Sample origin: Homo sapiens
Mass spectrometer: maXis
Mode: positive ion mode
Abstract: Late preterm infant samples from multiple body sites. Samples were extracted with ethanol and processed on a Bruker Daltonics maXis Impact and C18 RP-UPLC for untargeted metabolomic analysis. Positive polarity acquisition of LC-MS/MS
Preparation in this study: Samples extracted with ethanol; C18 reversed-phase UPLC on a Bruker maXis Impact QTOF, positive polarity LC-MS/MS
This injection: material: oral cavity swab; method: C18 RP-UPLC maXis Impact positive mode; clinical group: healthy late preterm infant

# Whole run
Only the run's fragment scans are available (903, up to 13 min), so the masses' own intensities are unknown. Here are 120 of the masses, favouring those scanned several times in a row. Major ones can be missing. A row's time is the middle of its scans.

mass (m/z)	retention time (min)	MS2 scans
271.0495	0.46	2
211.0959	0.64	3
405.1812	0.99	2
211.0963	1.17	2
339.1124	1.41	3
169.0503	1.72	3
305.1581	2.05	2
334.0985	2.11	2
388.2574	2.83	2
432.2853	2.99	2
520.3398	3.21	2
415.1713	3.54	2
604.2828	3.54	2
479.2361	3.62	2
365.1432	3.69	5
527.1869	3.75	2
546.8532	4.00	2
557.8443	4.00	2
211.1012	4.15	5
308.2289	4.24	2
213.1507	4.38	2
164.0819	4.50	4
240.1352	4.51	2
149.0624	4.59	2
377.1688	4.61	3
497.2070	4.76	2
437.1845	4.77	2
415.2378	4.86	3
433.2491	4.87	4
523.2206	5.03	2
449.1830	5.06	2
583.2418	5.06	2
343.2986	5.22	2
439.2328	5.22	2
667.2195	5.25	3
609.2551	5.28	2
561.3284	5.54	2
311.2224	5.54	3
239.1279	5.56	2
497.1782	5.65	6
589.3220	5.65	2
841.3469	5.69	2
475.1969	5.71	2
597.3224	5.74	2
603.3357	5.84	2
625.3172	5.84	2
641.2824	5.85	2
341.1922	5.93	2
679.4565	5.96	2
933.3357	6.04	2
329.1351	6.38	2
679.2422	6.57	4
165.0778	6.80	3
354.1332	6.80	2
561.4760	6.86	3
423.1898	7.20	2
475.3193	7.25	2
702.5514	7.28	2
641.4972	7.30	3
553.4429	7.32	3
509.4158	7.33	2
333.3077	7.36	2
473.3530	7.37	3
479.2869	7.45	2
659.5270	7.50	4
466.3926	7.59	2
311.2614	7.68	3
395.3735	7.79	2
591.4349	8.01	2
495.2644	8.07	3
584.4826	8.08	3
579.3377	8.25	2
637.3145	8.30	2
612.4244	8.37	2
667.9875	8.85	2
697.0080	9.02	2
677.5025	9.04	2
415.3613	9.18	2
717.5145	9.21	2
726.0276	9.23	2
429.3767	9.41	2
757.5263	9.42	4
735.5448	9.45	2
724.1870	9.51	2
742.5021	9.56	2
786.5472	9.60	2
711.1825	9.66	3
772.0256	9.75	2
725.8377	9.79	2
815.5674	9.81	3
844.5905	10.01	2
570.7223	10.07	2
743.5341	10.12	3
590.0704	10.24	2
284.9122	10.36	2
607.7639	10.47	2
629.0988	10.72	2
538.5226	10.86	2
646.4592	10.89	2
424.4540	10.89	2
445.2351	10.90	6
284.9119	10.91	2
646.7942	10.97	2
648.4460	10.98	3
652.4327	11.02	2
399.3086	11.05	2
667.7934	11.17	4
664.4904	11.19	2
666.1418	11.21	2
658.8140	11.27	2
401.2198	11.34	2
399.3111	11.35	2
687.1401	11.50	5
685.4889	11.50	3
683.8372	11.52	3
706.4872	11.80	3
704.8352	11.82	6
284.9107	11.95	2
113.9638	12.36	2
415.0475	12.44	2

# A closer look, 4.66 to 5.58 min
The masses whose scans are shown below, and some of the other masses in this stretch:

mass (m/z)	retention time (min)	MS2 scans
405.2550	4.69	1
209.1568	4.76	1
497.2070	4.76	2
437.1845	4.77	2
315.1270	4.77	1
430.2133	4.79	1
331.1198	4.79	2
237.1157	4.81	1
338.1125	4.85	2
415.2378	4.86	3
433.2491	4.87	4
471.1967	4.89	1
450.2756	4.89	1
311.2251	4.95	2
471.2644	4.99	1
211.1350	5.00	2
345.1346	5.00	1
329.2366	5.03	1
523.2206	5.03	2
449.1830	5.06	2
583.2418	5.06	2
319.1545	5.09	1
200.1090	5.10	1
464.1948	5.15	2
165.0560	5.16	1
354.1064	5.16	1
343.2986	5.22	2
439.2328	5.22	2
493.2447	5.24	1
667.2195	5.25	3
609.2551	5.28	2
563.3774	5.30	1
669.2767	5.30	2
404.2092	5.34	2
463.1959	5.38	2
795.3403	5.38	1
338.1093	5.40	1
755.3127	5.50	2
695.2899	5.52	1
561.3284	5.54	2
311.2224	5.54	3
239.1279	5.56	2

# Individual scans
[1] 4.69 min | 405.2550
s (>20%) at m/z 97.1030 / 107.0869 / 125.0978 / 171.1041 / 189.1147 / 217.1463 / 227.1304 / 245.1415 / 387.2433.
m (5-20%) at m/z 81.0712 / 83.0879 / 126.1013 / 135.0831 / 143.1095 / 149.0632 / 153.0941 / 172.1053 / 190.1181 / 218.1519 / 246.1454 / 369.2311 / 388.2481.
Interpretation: Neutral losses: H2O to 387.2433. By mass alone: 107.0869 C8H11+, 97.1030 C7H13+, 81.0712 C6H9+. Formula: undetermined. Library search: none.

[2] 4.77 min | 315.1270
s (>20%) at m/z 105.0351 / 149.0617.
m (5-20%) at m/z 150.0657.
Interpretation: Likely Diethylene glycol dibenzoate, O=C(OCCOCCOC(=O)c1ccccc1)c1ccccc1 or a close isomer (C18H18O5, [M+H]+). Confidence 0.89.
Possible structures for C18H18O5 [M+H]+ (probability): Diethylene glycol dibenzoate, O=C(OCCOCCOC(=O)c1ccccc1)c1ccccc1 0.48 | other 0.52
Peak assignments: 105.0351 = C7H5O+ | 149.0617 = C9H9O2+

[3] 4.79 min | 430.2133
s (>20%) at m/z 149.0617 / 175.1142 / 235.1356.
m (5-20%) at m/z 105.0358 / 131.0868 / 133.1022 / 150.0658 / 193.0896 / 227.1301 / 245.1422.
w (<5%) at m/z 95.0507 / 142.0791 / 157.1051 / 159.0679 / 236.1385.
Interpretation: Formula candidates: C26H28N3O3+ 0.25. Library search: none.

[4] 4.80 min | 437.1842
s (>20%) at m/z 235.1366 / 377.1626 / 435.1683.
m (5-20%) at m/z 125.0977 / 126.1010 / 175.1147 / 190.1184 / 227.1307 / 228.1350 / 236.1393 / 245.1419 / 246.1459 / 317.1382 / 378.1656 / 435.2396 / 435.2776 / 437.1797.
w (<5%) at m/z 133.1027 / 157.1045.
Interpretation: C20H30NaO9+; most likely C20H30O9 as [M+Na]+. No structure assigned. Some main peaks are unassigned, so the spectrum may be mixed.

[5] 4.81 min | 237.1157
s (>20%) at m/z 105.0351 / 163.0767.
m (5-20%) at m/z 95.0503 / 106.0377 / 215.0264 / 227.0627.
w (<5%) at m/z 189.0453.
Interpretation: Formula candidates: C10H21O4S+ 0.18. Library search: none.

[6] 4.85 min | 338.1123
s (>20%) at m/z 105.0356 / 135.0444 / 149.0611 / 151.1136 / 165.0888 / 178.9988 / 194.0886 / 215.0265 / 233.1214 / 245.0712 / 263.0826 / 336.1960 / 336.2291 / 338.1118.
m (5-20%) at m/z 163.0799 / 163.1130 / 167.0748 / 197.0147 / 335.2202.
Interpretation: Tentative composition C18H18NaO5+. The selected precursor is its M+1 isotope peak.

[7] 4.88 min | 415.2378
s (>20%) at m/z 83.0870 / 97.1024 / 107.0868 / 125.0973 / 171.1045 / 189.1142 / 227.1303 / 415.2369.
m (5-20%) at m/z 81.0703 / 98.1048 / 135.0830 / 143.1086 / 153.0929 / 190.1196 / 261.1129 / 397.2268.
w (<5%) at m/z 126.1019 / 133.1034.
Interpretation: Tentative composition C21H35O8+. Confidence 0.67.
Peak assignments: 81.0703 = C6H9+ | 83.0870 = C6H11+ | 97.1024 = C7H13+ | 107.0868 = C8H11+ | 125.0973 = C8H13O+ | 133.1034 = C10H13+ | 135.0830 = C9H11O+ | 143.1086 = C8H15O2+ | 153.0929 = C9H13O2+ | 171.1045 = C9H15O3+ | 189.1142 = C9H17O4+ | 227.1303 = C12H19O4+ | 397.2268 = C21H33O7+ | 415.2369 = C21H35O8+ precursor

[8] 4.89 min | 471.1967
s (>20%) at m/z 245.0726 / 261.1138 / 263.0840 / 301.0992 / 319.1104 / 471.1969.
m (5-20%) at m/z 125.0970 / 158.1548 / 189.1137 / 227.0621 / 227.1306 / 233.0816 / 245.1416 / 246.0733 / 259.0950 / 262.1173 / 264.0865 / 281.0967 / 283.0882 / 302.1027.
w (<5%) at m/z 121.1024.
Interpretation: Tentative composition C24H32NaO8+. A better scan would help confirm this. Some main peaks are unassigned, so the spectrum may be mixed.

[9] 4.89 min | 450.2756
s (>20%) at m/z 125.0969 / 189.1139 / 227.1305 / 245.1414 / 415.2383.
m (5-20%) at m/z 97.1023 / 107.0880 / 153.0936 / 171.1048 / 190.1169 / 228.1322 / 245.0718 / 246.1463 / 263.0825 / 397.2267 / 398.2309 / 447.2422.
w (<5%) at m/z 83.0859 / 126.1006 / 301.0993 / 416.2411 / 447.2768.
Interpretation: Tentative composition C21H40NO9+.
Peak assignments: 83.0859 = C6H11+ | 97.1023 = C7H13+ | 107.0880 = C8H11+ | 125.0969 = C8H13O+ | 153.0936 = C9H13O2+ | 189.1139 = C9H17O4+ | 227.1305 = C12H19O4+ | 245.1414 = C12H21O5+ | 397.2267 = C21H33O7+ | 415.2383 = C21H35O8+

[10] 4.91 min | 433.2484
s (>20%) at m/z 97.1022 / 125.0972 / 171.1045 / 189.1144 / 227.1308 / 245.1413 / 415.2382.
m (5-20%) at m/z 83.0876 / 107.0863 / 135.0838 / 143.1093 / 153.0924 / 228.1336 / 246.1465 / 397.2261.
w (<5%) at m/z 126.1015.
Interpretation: Tentative composition C21H37O9+.
Peak assignments: 83.0876 = C6H11+ | 97.1022 = C7H13+ | 107.0863 = C8H11+ | 125.0972 = C8H13O+ | 143.1093 = C8H15O2+ | 153.0924 = C9H13O2+ | 171.1045 = C9H15O3+ | 189.1144 = C9H17O4+ | 227.1308 = C12H19O4+ | 245.1413 = C12H21O5+ | 397.2261 = C21H33O7+ | 415.2382 = C21H35O8+

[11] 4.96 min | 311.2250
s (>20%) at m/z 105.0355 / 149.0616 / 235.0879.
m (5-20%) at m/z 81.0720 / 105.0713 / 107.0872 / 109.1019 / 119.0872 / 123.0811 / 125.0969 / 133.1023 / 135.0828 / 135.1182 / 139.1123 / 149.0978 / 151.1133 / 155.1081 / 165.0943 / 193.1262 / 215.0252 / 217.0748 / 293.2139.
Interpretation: Ion formula C18H31O4+; adduct and structure open. A better scan would help confirm this. Confidence 0.93.
Peak assignments: 81.0720 = C6H9+ | 105.0355 = C7H5O+ | 105.0713 = C8H9+ | 107.0872 = C8H11+ | 109.1019 = C8H13+ | 119.0872 = C9H11+ | 123.0811 = C8H11O+ | 125.0969 = C8H13O+ | 133.1023 = C10H13+ | 135.0828 = C9H11O+ | 135.1182 = C10H15+ | 139.1123 = C9H15O+ | 149.0616 = C9H9O2+ | 149.0978 = C10H13O+ | 151.1133 = C10H15O+ | 155.1081 = C9H15O2+ | 293.2139 = C18H29O3+

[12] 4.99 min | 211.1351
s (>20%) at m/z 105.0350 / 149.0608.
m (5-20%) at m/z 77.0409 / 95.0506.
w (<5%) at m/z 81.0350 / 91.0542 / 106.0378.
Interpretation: C12H19O3+; most likely C12H18O3 as [M+H]+. No structure assigned. Confidence 0.85.
Peak assignments: 77.0409 = C6H5+ | 81.0350 = C5H5O+ | 91.0542 = C7H7+ | 95.0506 = C6H7O+ | 105.0350 = C7H5O+ | 149.0608 = C9H9O2+

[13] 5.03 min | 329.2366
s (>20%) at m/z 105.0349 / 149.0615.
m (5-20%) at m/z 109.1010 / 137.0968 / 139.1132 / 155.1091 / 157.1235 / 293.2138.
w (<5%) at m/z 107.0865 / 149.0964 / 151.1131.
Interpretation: A weak lead: FA 18:2;O3, C18H32O5, [M+H]+. Confidence 0.56.
Peak assignments: 105.0349 = C7H5O+ | 107.0865 = C8H11+ | 109.1010 = C8H13+ | 137.0968 = C9H13O+ | 139.1132 = C9H15O+ | 149.0615 = C9H9O2+ | 149.0964 = C10H13O+ | 151.1131 = C10H15O+ | 155.1091 = C9H15O2+ | 157.1235 = C9H17O2+ | 293.2138 = C18H29O3+

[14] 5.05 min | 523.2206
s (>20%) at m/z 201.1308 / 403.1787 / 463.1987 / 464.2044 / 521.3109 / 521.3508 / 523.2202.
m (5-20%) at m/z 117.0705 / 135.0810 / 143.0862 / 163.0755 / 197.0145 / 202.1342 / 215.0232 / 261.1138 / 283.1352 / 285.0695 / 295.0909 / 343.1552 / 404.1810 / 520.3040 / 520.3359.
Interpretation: Tentative composition C24H36NaO11+. A better scan would help confirm this. Confidence 0.75.
Peak assignments: 117.0705 = C9H9+ | 135.0810 = C9H11O+ | 143.0862 = C11H11+ | 201.1308 = C14H17O+ | 343.1552 = C18H24NaO5+ | 523.2202 = C24H36NaO11+ precursor

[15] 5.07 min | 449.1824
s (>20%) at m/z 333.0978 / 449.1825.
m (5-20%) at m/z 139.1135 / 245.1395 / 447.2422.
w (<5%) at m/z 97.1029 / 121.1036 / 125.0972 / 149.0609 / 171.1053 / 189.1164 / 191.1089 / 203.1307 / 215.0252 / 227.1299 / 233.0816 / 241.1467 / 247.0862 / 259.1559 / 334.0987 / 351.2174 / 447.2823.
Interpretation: Tentative composition C21H30NaO9+. A better scan would help confirm this. Confidence 0.82.
Peak assignments: 97.1029 = C7H13+ | 121.1036 = C9H13+ | 125.0972 = C8H13O+ | 139.1135 = C9H15O+ | 149.0609 = C9H9O2+ | 191.1089 = C12H15O2+ | 203.1307 = C10H19O4+ | 227.1299 = C12H19O4+ | 241.1467 = C13H21O4+ | 333.0978 = C15H18NaO7+ | 449.1825 = C21H30NaO9+ precursor

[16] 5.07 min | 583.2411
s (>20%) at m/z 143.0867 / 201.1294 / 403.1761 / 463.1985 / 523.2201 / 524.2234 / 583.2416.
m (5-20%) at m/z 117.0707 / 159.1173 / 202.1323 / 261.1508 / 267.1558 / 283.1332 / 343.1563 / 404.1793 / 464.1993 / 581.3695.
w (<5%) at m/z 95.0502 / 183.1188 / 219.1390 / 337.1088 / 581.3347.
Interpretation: Tentative composition C28H39O13+. A better scan would help confirm this. Confidence 0.78.
Peak assignments: 95.0502 = C6H7O+ | 117.0707 = C9H9+ | 143.0867 = C11H11+ | 159.1173 = C12H15+ | 183.1188 = C14H15+ | 201.1294 = C14H17O+ | 219.1390 = C14H19O2+ | 261.1508 = C16H21O3+ | 283.1332 = C18H19O3+ | 343.1563 = C20H23O5+ | 403.1761 = C22H27O7+ | 463.1985 = C24H31O9+ | 523.2201 = C26H35O11+ | 583.2416 = C28H39O13+ precursor

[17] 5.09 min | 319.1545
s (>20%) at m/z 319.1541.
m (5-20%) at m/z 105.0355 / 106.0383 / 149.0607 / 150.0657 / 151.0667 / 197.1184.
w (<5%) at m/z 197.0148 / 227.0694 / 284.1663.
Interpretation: C16H24NaO5+; most likely C16H24O5 as [M+Na]+. No structure assigned. A better scan would help confirm this. Confidence 0.81.
Possible structures for C16H24O5 [M+Na]+ (probability): 2-[2-(2-propoxyethoxy)ethoxy]ethyl benzoate, CCCOCCOCCOCCOC(=O)c1ccccc1 (in silico) 0.11 | 2-[2-(2-propan-2-yloxyethoxy)ethoxy]ethyl benzoate, CC(C)OCCOCCOCCOC(=O)c1ccccc1 0.10 | other 0.79
Peak assignments: 105.0355 = C7H5O+ | 149.0607 = C9H9O2+ | 197.1184 = C11H17O3+ | 319.1541 = C16H24NaO5+ precursor

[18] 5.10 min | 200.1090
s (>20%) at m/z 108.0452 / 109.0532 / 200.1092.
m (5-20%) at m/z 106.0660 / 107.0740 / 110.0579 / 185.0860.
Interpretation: C13H14NO+; most likely C13H13NO as [M+H]+. No structure assigned. Confidence 0.83. Class: Benzene and substituted derivatives. A better scan would help confirm this.
Peak assignments: 106.0660 = C7H8N+ | 108.0452 = C6H6NO+ | 200.1092 = C13H14NO+ precursor

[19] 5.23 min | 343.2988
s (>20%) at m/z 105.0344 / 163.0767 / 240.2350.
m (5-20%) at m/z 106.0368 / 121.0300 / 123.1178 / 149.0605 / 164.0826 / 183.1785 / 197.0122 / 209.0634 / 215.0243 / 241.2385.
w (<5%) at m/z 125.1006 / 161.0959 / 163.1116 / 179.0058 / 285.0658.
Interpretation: Ion formula C19H39N2O3+; adduct and structure open. Confidence 0.98. Class: Carboxylic acids and derivatives. A better scan would help confirm this.
Peak assignments: 105.0344 = C7H5O+ | 121.0300 = C7H5O2+ | 123.1178 = C9H15+ | 149.0605 = C9H9O2+ | 161.0959 = C11H13O+ | 163.0767 = C10H11O2+ | 163.1116 = C11H15O+ | 240.2350 = C15H30NO+

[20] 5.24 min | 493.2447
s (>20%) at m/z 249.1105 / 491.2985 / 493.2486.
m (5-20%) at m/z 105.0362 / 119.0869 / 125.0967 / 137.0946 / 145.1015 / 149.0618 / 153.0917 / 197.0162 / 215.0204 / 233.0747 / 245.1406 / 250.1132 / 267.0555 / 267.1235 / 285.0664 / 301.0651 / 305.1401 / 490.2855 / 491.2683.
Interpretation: C24H38NaO9+; most likely C24H38O9 as [M+Na]+. No structure assigned. A better scan would help confirm this. Confidence 0.79.
Peak assignments: 119.0869 = C9H11+ | 125.0967 = C8H13O+ | 137.0946 = C7H14NaO+ | 145.1015 = C11H13+ | 149.0618 = C9H9O2+ | 153.0917 = C9H13O2+ | 215.0204 = C8H7O7+ | 245.1406 = C12H21O5+ | 249.1105 = C12H18NaO4+ | 493.2486 = C24H38NaO9+ precursor

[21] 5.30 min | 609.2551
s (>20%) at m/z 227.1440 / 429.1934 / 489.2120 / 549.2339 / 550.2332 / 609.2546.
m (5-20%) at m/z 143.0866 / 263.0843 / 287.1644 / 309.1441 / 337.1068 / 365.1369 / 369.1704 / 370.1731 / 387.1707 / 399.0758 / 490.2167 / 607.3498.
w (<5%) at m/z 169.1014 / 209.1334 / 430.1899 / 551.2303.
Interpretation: C28H42NaO13+; most likely C28H42O13 as [M+Na]+. No structure assigned. A better scan would help confirm this. Confidence 0.88.
Peak assignments: 143.0866 = C11H11+ | 309.1441 = C18H22NaO3+ | 369.1704 = C20H26NaO5+ | 387.1707 = C18H27O9+ | 429.1934 = C22H30NaO7+ | 549.2339 = C26H38NaO11+ | 609.2546 = C28H42NaO13+ precursor

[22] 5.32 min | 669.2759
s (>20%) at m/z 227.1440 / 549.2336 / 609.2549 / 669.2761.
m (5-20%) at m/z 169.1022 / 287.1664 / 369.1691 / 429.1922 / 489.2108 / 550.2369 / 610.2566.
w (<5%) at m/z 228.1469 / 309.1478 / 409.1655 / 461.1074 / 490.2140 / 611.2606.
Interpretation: C30H46NaO15+; most likely C30H46O15 as [M+Na]+. No structure assigned. A better scan would help confirm this. Confidence 0.70.
Peak assignments: 169.1022 = C13H13+ | 369.1691 = C20H26NaO5+ | 409.1655 = C15H30NaO11+ | 429.1922 = C22H30NaO7+ | 489.2108 = C24H34NaO9+ | 609.2549 = C28H42NaO13+ | 669.2761 = C30H46NaO15+ precursor

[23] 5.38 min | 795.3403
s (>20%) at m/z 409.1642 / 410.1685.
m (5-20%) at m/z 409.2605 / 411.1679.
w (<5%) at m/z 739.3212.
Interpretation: C44H52NaO12+; most likely C22H26O6 as [2M+Na]+. No structure assigned. This ion alone may not settle the call. Confidence 0.86.

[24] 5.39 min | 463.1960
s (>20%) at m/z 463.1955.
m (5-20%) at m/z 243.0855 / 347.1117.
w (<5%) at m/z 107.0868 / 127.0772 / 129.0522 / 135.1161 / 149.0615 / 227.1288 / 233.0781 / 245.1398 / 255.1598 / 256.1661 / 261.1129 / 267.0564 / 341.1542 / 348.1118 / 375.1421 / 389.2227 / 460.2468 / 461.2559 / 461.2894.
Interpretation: C22H32NaO9+; most likely C22H32O9 as [M+Na]+. No structure assigned. A better scan would help confirm this. Confidence 0.83.
Peak assignments: 107.0868 = C8H11+ | 127.0772 = C7H11O2+ | 129.0522 = C4H10NaO3+ | 149.0615 = C9H9O2+ | 233.0781 = C11H14NaO4+ | 347.1117 = C16H20NaO7+ | 463.1955 = C22H32NaO9+ precursor

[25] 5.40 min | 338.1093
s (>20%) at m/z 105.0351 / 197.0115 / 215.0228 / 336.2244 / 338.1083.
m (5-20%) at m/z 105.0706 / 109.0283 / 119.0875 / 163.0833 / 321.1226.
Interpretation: Tentative composition C18H18NaO5+. The selected precursor is its M+1 isotope peak.

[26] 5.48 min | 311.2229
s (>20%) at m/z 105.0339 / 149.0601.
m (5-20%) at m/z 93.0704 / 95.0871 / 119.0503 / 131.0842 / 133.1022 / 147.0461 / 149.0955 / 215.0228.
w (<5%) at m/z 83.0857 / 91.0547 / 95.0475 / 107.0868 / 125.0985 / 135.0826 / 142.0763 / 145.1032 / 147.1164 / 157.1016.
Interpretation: Ion formula C18H31O4+; adduct and structure open. A better scan would help confirm this. Confidence 0.93.
Peak assignments: 83.0857 = C6H11+ | 91.0547 = C7H7+ | 93.0704 = C7H9+ | 95.0871 = C7H11+ | 105.0339 = C7H5O+ | 107.0868 = C8H11+ | 119.0503 = C8H7O+ | 125.0985 = C8H13O+ | 133.1022 = C10H13+ | 135.0826 = C9H11O+ | 145.1032 = C11H13+ | 147.0461 = C9H7O2+ | 147.1164 = C11H15+ | 149.0601 = C9H9O2+ | 149.0955 = C10H13O+ | 157.1016 = C12H13+

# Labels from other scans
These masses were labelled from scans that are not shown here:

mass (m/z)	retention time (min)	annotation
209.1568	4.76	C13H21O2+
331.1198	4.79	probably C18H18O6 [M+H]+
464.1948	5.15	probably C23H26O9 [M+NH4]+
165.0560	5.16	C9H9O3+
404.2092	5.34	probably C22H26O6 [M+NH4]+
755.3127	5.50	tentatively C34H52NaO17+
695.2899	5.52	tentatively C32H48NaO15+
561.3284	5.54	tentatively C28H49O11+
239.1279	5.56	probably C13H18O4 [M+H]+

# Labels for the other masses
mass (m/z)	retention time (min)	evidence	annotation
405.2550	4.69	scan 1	unlabelled
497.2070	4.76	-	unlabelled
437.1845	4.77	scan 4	probably C20H30O9 [M+Na]+ (the spectrum may be mixed)
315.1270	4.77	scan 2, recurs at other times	likely Diethylene glycol dibenzoate or an isomer, C18H18O5 [M+H]+, usually a lab contaminant (perhaps background, or a peak's tail)
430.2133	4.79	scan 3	unlabelled
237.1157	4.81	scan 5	unlabelled
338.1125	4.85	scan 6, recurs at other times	perhaps an isotope peak of C18H18NaO5+ (perhaps background, or a peak's tail)
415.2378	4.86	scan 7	tentatively C21H35O8+
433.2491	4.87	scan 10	tentatively C21H37O9+
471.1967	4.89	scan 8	tentatively C24H32NaO8+ (the spectrum may be mixed)
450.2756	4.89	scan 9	tentatively C21H40NO9+
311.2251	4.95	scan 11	probably C18H31O4+
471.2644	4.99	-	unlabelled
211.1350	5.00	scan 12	probably C12H18O3 [M+H]+
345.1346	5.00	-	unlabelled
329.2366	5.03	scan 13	tentatively FA 18:2;O3, C18H32O5 [M+H]+
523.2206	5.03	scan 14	tentatively C24H36NaO11+
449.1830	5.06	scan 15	tentatively C21H30NaO9+
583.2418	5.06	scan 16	tentatively C28H39O13+
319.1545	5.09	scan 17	probably C16H24O5 [M+Na]+
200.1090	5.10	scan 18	probably C13H13NO [M+H]+
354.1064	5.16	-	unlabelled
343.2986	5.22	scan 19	probably C19H39N2O3+
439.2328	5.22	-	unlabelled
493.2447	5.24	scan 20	probably C24H38O9 [M+Na]+
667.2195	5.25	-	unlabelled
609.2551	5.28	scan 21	probably C28H42O13 [M+Na]+
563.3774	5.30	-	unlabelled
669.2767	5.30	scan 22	probably C30H46O15 [M+Na]+
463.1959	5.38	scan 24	probably C22H32O9 [M+Na]+
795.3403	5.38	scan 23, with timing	probably [2M+Na]+ of the molecule that gives 404.2092 (C22H26O6)
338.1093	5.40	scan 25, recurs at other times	perhaps an isotope peak of C18H18NaO5+ (perhaps background, or a peak's tail)
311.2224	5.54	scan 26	probably C18H31O4+

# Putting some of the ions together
- At 5.34 min, 2 masses probably come from one molecule, C22H26O6: 404.2092 [M+NH4]+ and 795.3403 [2M+Na]+.